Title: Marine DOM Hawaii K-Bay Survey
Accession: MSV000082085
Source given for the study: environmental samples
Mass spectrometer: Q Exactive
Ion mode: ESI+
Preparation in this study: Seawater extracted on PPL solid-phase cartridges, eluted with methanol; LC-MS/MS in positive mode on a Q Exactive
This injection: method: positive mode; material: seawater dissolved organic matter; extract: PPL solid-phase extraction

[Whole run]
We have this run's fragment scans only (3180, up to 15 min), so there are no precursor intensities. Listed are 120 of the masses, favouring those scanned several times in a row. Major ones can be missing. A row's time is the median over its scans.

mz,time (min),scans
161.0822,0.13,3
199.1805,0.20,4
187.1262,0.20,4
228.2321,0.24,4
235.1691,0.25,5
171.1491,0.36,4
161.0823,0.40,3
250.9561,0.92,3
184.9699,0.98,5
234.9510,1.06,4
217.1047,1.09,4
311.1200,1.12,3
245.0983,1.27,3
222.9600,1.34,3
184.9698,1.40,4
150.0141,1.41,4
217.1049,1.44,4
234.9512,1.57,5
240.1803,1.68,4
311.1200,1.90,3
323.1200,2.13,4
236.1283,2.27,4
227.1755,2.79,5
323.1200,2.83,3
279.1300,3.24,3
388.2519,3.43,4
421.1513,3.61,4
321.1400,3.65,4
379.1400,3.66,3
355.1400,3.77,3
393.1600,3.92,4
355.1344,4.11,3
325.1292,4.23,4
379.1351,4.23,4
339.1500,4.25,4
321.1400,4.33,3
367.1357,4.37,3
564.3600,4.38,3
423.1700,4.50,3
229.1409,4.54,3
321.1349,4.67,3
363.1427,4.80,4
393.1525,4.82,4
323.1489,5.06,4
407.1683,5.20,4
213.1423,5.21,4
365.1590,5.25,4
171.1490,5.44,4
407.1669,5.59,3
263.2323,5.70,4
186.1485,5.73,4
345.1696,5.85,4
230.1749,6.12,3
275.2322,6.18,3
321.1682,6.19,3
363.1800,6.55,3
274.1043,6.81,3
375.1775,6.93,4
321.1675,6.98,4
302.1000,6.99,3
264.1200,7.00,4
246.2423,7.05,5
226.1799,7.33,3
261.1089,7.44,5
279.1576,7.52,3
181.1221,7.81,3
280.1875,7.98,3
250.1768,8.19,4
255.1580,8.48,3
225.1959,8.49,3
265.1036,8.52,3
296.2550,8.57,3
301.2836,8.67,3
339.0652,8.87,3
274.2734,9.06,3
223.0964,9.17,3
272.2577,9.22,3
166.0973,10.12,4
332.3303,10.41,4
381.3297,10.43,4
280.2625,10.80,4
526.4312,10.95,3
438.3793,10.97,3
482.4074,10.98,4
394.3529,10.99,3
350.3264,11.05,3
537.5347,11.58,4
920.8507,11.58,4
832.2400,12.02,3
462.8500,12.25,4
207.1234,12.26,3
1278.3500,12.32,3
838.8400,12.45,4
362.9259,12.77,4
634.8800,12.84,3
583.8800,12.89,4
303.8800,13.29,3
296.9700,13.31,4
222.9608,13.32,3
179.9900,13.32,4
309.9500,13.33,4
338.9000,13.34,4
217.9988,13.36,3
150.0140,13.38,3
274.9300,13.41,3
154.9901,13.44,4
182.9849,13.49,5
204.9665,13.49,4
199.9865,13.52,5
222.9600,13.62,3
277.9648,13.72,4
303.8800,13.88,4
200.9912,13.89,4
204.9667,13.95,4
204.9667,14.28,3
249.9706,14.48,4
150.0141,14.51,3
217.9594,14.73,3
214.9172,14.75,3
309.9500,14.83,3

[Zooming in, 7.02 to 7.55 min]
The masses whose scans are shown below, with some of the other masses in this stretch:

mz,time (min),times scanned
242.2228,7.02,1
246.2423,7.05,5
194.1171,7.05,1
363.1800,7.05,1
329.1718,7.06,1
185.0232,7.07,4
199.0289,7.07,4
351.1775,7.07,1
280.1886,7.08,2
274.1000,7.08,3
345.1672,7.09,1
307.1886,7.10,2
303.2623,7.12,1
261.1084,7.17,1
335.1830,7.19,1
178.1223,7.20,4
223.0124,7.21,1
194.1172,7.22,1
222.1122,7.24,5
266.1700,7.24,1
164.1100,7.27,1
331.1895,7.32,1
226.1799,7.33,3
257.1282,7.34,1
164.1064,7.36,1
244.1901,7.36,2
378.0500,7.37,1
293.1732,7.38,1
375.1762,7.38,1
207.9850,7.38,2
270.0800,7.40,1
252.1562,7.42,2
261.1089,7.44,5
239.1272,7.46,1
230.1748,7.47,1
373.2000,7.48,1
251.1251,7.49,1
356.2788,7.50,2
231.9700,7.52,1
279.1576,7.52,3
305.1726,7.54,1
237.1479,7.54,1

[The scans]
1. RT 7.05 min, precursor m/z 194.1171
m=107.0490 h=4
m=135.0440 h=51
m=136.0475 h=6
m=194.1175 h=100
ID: The ion is C11H16NO2+. Confidence 0.99.
Fragment ions: 107.0490: C7H7O+ (loss of C4H9NO); 135.0440: C8H7O2+ (loss of C3H9N); 194.1175: precursor

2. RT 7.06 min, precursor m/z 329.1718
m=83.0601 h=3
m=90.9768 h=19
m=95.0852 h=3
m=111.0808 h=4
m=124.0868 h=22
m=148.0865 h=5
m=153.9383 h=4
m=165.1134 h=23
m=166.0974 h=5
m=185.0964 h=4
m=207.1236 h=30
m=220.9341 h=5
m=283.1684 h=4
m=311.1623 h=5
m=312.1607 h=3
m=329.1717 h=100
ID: Tentative composition C18H26NaO4+. This scan alone may not settle the call.

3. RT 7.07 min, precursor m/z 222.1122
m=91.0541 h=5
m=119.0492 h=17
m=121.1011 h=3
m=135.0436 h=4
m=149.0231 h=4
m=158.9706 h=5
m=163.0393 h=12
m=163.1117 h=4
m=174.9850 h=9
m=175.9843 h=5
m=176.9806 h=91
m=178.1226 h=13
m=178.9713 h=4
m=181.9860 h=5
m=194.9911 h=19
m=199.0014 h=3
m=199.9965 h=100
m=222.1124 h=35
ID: Tentative composition C12H16NO3+. This scan alone may not settle the call. Some main peaks are unassigned, so the spectrum may be mixed.

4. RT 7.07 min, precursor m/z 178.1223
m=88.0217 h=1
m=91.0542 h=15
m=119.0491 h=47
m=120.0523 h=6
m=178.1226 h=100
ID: The ion is C11H16NO+. Confidence 1.00.
Fragment ions: 91.0542: C7H7+ (loss of C4H9NO); 119.0491: C8H7O+ (loss of C3H9N); 178.1226: precursor

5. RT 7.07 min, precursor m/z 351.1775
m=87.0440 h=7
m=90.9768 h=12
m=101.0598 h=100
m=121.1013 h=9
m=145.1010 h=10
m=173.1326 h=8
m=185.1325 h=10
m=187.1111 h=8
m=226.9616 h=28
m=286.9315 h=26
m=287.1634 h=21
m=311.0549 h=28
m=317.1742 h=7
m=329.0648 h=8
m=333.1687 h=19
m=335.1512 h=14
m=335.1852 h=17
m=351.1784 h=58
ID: Tentative composition C19H27O6+. This scan alone may not settle the call. Confidence 0.80.
Fragment ions: 87.0440: C4H7O2+; 101.0598: C5H9O2+; 121.1013: C9H13+; 145.1010: C11H13+; 173.1326: C13H17+; 185.1325: C14H17+; 187.1111: C13H15O+; 287.1634: C18H23O3+ (loss of CH2O2 + H2O); 333.1687: C19H25O5+ (loss of H2O); 351.1784: precursor

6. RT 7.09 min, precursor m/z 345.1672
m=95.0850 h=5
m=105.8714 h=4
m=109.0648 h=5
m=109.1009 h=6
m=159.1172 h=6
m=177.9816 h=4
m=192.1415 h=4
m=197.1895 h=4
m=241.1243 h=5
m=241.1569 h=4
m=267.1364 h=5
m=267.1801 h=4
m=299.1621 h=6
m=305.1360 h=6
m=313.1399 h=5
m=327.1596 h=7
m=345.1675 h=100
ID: C18H26NaO5+; most likely C18H26O5 as [M+Na]+. No structure assigned. Confidence 0.78.
Fragment ions: 95.0850: C7H11+; 109.0648: C7H9O+; 109.1009: C8H13+; 159.1172: C12H15+; 241.1569: C15H22NaO+; 267.1364: C16H20NaO2+ (loss of C2H6O3); 299.1621: C17H24NaO3+ (loss of CH2O2); 305.1360: C15H22NaO5+ (loss of C3H4); 313.1399: C17H22NaO4+ (loss of CH4O); 345.1675: precursor
Chance of each structure for C18H26O5 [M+Na]+: Zeranol, CC1CCCC(O)CCCCCc2cc(O)cc(O)c2C(=O)O1 0.26; other 0.74

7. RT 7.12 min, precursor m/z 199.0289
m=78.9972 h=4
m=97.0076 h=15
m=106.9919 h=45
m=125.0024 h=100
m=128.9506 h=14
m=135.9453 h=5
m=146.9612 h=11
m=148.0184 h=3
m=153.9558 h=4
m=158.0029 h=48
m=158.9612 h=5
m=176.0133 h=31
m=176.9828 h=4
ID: Likely inorganic or metal-containing ion. This scan alone may not settle the call. Confidence 0.77.

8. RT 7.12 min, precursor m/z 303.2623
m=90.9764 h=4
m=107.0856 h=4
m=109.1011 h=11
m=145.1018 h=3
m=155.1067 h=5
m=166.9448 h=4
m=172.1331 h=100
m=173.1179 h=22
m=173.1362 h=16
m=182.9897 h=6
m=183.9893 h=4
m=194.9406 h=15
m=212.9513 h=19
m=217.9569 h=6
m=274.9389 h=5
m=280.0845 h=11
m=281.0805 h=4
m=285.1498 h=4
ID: Unassigned.

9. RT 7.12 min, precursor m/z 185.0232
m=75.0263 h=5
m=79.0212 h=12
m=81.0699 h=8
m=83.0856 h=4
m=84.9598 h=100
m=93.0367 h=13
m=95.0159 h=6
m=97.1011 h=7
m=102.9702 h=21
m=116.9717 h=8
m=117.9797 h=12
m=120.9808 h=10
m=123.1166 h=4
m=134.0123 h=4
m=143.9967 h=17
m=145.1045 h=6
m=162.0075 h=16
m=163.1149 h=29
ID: Likely calcium adduct ion: CaC5H9N2O3+. This scan alone may not settle the call. Confidence 0.91.

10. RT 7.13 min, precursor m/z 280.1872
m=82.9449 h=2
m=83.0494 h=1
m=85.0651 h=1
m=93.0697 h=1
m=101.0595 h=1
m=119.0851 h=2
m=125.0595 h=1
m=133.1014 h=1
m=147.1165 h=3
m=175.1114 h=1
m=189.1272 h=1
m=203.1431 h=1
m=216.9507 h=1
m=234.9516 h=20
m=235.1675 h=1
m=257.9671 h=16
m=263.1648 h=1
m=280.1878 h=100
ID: Likely inorganic or metal-containing ion. Confidence 0.80.

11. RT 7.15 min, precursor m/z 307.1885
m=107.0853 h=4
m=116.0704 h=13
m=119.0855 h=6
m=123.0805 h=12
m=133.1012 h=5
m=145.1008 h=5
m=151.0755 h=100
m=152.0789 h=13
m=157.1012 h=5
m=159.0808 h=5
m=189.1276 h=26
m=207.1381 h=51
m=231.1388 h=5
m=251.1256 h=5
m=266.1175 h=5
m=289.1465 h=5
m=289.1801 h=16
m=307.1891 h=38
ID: The ion is C18H27O4+. Confidence 0.97.
Fragment ions: 107.0853: C8H11+; 119.0855: C9H11+; 123.0805: C8H11O+; 133.1012: C10H13+; 145.1008: C11H13+; 151.0755: C9H11O2+; 157.1012: C12H13+; 159.0808: C11H11O+; 189.1276: C13H17O+; 207.1381: C13H19O2+; 231.1388: C15H19O2+ (loss of C3H8O2); 289.1801: C18H25O3+ (loss of H2O); 307.1891: precursor

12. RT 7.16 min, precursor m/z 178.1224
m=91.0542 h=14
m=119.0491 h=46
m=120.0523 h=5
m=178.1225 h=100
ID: The ion is C11H16NO+. Confidence 1.00.
Fragment ions: 91.0542: C7H7+ (loss of C4H9NO); 119.0491: C8H7O+ (loss of C3H9N); 178.1225: precursor

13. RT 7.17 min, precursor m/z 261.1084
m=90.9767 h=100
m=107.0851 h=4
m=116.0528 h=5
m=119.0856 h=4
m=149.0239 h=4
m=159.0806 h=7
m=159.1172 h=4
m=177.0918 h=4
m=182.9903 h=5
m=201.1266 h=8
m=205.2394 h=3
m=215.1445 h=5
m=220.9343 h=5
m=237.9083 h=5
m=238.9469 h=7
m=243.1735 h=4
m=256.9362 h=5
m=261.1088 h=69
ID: Likely inorganic or metal-containing ion. Confidence 0.80.

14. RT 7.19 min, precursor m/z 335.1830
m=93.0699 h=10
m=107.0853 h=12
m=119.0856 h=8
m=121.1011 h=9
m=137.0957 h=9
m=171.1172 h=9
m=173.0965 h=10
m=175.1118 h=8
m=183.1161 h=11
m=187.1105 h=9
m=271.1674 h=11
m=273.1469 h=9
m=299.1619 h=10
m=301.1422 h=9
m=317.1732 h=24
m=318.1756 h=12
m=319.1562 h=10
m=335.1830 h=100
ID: Losses from the precursor: H2O to 317.1732, 2 H2O to 299.1619, CH2O2 + H2O to 271.1674. Low-mass fragments fit 171.1172 C13H15+, 121.1011 C9H13+, 119.0856 C9H11+, 107.0853 C8H11+, 93.0699 C7H9+.

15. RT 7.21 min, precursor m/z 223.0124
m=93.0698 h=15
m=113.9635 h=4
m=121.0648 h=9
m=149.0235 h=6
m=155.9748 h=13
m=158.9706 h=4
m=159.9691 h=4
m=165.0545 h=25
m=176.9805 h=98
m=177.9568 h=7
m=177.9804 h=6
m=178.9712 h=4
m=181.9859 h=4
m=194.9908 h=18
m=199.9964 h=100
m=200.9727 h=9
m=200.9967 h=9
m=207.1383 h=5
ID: Likely metal adduct ion. Confidence 0.56.

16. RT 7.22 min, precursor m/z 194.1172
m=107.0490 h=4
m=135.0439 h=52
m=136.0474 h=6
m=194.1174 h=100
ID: The ion is C11H16NO2+. Confidence 0.99.
Fragment ions: 107.0490: C7H7O+ (loss of C4H9NO); 135.0439: C8H7O2+ (loss of C3H9N); 194.1174: precursor

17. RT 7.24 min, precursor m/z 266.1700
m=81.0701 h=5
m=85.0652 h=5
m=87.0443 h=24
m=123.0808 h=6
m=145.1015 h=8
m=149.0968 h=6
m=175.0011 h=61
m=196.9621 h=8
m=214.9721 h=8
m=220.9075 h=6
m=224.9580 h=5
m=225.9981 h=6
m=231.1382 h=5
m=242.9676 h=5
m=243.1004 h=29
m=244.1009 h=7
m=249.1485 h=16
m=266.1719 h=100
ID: Low-mass fragments fit 145.1015 C11H13+, 87.0443 C4H7O2+, 85.0652 C5H9O+, 81.0701 C6H9+.

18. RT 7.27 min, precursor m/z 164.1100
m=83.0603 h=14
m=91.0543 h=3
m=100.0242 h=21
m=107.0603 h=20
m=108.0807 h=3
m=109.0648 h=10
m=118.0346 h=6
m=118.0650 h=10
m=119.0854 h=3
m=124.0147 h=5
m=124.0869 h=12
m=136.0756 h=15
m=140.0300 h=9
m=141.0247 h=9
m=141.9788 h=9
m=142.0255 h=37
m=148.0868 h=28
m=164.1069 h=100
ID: Unknown.

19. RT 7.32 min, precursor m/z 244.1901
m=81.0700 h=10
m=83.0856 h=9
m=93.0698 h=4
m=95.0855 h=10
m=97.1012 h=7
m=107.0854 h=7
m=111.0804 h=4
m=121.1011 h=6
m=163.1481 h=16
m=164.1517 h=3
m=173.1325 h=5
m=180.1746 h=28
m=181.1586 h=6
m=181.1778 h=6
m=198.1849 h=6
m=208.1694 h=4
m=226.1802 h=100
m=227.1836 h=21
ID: C13H26NO3+; most likely C13H25NO3 as [M+H]+. No structure assigned. Confidence 0.97.
Fragment ions: 81.0700: C6H9+; 83.0856: C6H11+; 95.0855: C7H11+; 97.1012: C7H13+; 107.0854: C8H11+; 121.1011: C9H13+; 163.1481: C12H19+; 173.1325: C13H17+; 180.1746: C12H22N+ (loss of CH2O2 + H2O); 181.1586: C12H21O+ (loss of CH5NO2); 198.1849: C12H24NO+ (loss of CH2O2); 208.1694: C13H22NO+ (loss of 2 H2O); 226.1802: C13H24NO2+ (loss of H2O)
Chance of each structure for C13H25NO3 [M+H]+: 13-amino-13-oxotridecanoic acid, NC(=O)CCCCCCCCCCCC(=O)O (in silico) 0.21; other 0.79

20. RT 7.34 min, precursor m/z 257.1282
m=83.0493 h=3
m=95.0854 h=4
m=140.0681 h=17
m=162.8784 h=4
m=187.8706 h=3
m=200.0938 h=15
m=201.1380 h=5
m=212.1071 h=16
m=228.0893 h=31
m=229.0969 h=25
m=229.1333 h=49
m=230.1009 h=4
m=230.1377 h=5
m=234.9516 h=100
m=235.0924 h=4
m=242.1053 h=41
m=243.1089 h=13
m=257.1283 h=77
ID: The ion is C15H17N2O2+. Confidence 0.96.
Fragment ions: 200.0938: C12H12N2O+•; 201.1380: C13H17N2+ (loss of C2O2); 212.1071: C14H14NO+ (loss of CH3NO); 228.0893: C13H12N2O2+•; 229.0969: C13H13N2O2+ (loss of C2H4); 229.1333: C14H17N2O+ (loss of CO); 242.1053: C14H14N2O2+•; 257.1283: precursor

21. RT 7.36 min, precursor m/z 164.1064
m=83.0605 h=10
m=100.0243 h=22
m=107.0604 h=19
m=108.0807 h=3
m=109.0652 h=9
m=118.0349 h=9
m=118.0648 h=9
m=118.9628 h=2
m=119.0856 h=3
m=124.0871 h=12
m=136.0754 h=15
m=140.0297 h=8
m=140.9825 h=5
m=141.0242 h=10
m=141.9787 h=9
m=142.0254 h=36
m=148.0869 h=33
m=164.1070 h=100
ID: C10H14NO+; most likely C10H13NO as [M+H]+. No structure assigned.

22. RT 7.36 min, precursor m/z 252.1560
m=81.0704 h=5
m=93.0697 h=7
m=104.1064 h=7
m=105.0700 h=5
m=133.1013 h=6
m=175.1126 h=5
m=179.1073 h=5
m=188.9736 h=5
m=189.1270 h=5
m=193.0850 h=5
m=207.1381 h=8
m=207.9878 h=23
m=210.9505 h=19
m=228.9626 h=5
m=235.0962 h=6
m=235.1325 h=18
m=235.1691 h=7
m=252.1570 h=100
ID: The ion is C12H23NNaO3+. This ion alone may not settle the call.

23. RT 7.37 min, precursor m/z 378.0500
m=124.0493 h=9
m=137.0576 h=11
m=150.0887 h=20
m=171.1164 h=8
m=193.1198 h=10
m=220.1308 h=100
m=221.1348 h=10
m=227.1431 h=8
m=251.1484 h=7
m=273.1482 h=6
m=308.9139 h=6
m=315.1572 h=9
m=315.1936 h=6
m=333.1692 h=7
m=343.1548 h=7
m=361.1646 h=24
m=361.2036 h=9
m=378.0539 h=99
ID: Low-mass fragments fit 171.1164 C13H15+.

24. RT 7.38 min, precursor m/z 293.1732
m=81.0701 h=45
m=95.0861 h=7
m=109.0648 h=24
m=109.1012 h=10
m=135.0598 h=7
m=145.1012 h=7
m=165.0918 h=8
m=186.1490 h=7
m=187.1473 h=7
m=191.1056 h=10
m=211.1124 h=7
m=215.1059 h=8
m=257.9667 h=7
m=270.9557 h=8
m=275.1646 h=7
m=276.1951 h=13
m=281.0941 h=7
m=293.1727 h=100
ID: Formula candidates: C17H25O4+ 0.54. The first would be C17H24O4 as [M+H]+. If C17H25O4+: assigned ions: 275.1646 C17H23O3+, 215.1059 C14H15O2+, 211.1124 C15H15O+, 187.1473 C14H19+, 165.0918 C10H13O2+, 145.1012 C11H13+, 109.1012 C8H13+, 109.0648 C7H9O+, 95.0861 C7H11+, 81.0701 C6H9+.

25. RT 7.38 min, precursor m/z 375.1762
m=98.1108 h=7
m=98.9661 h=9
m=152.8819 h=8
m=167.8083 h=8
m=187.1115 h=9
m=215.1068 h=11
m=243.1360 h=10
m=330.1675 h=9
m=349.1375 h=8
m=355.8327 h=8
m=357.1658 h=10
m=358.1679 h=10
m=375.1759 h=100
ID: Tentative composition C19H28NaO6+. This scan alone may not settle the call.

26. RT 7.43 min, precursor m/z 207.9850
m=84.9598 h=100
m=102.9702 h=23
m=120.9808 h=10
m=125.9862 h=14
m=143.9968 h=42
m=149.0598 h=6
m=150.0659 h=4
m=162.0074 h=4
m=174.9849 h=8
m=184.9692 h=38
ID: Likely inorganic or metal-containing ion. Confidence 0.80.

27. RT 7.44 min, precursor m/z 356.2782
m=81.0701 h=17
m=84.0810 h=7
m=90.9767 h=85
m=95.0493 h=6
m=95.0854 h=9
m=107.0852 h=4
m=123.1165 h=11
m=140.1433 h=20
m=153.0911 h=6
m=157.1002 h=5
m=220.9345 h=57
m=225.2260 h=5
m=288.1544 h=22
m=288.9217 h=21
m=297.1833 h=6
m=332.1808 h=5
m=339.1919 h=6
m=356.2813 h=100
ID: The ion is C20H38NO4+. This scan alone may not settle the call. Some main peaks are unassigned, so the spectrum may be mixed.

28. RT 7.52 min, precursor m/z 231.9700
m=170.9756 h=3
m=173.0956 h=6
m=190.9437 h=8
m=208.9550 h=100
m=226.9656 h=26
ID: Likely inorganic or metal-containing ion. Confidence 0.80.

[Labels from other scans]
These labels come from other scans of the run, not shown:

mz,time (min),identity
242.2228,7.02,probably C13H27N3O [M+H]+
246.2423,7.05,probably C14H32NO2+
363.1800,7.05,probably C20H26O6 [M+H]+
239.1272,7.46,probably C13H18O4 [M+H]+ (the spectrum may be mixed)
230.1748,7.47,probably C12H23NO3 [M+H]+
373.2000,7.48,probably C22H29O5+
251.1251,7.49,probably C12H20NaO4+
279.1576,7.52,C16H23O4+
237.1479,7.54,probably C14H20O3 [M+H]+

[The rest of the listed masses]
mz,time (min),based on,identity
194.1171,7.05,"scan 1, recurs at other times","C11H16NO2+ (perhaps background, or a peak's tail)"
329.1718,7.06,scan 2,tentatively C18H26NaO4+
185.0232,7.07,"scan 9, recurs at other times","probably a calcium adduct ion (perhaps background, or a peak's tail)"
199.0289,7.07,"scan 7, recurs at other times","probably an inorganic or metal-containing ion (perhaps background, or a peak's tail)"
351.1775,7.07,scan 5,tentatively C19H27O6+
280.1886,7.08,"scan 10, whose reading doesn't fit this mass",unknown
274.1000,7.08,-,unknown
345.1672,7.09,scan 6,probably C18H26O5 [M+Na]+
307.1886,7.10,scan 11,C18H27O4+
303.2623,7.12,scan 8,unknown
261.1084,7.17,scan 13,probably an inorganic or metal-containing ion
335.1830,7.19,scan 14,unknown
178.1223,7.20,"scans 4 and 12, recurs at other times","C11H16NO+ (perhaps background, or a peak's tail)"
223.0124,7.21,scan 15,probably a metal adduct ion
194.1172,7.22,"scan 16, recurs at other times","C11H16NO2+ (perhaps background, or a peak's tail)"
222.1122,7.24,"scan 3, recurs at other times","tentatively C12H16NO3+ (the spectrum may be mixed) (perhaps background, or a peak's tail)"
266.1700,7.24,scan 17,unknown
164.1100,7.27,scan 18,unknown
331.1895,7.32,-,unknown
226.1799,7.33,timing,probably [M+H-H2O]+ of the molecule that gives 244.1901 (C13H25NO3)
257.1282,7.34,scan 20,C15H17N2O2+
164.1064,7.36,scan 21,probably C10H13NO [M+H]+
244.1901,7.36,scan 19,probably C13H25NO3 [M+H]+
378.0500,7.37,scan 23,unknown
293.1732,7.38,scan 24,unknown
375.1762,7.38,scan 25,tentatively C19H28NaO6+
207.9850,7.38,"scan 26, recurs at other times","probably an inorganic or metal-containing ion (perhaps background, or a peak's tail)"
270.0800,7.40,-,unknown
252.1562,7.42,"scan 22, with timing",probably [M+Na]+ of the molecule that gives 230.1748 (C12H23NO3)
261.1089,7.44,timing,probably [M+Na]+ of the molecule that gives 239.1272 (C13H18O4)
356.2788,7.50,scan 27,probably C20H38NO4+ (the spectrum may be mixed)
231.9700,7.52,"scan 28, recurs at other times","probably an inorganic or metal-containing ion (perhaps background, or a peak's tail)"
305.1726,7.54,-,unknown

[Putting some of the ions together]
- At 7.36 min, 2 masses probably come from one molecule, C13H25NO3: 244.1901 [M+H]+ and 226.1799 [M+H-H2O]+.
- At 7.46 min, 2 masses probably come from one molecule, C13H18O4: 239.1272 [M+H]+ and 261.1089 [M+Na]+.
- At 7.47 min, 2 masses probably come from one molecule, C12H23NO3: 230.1748 [M+H]+ and 252.1562 [M+Na]+.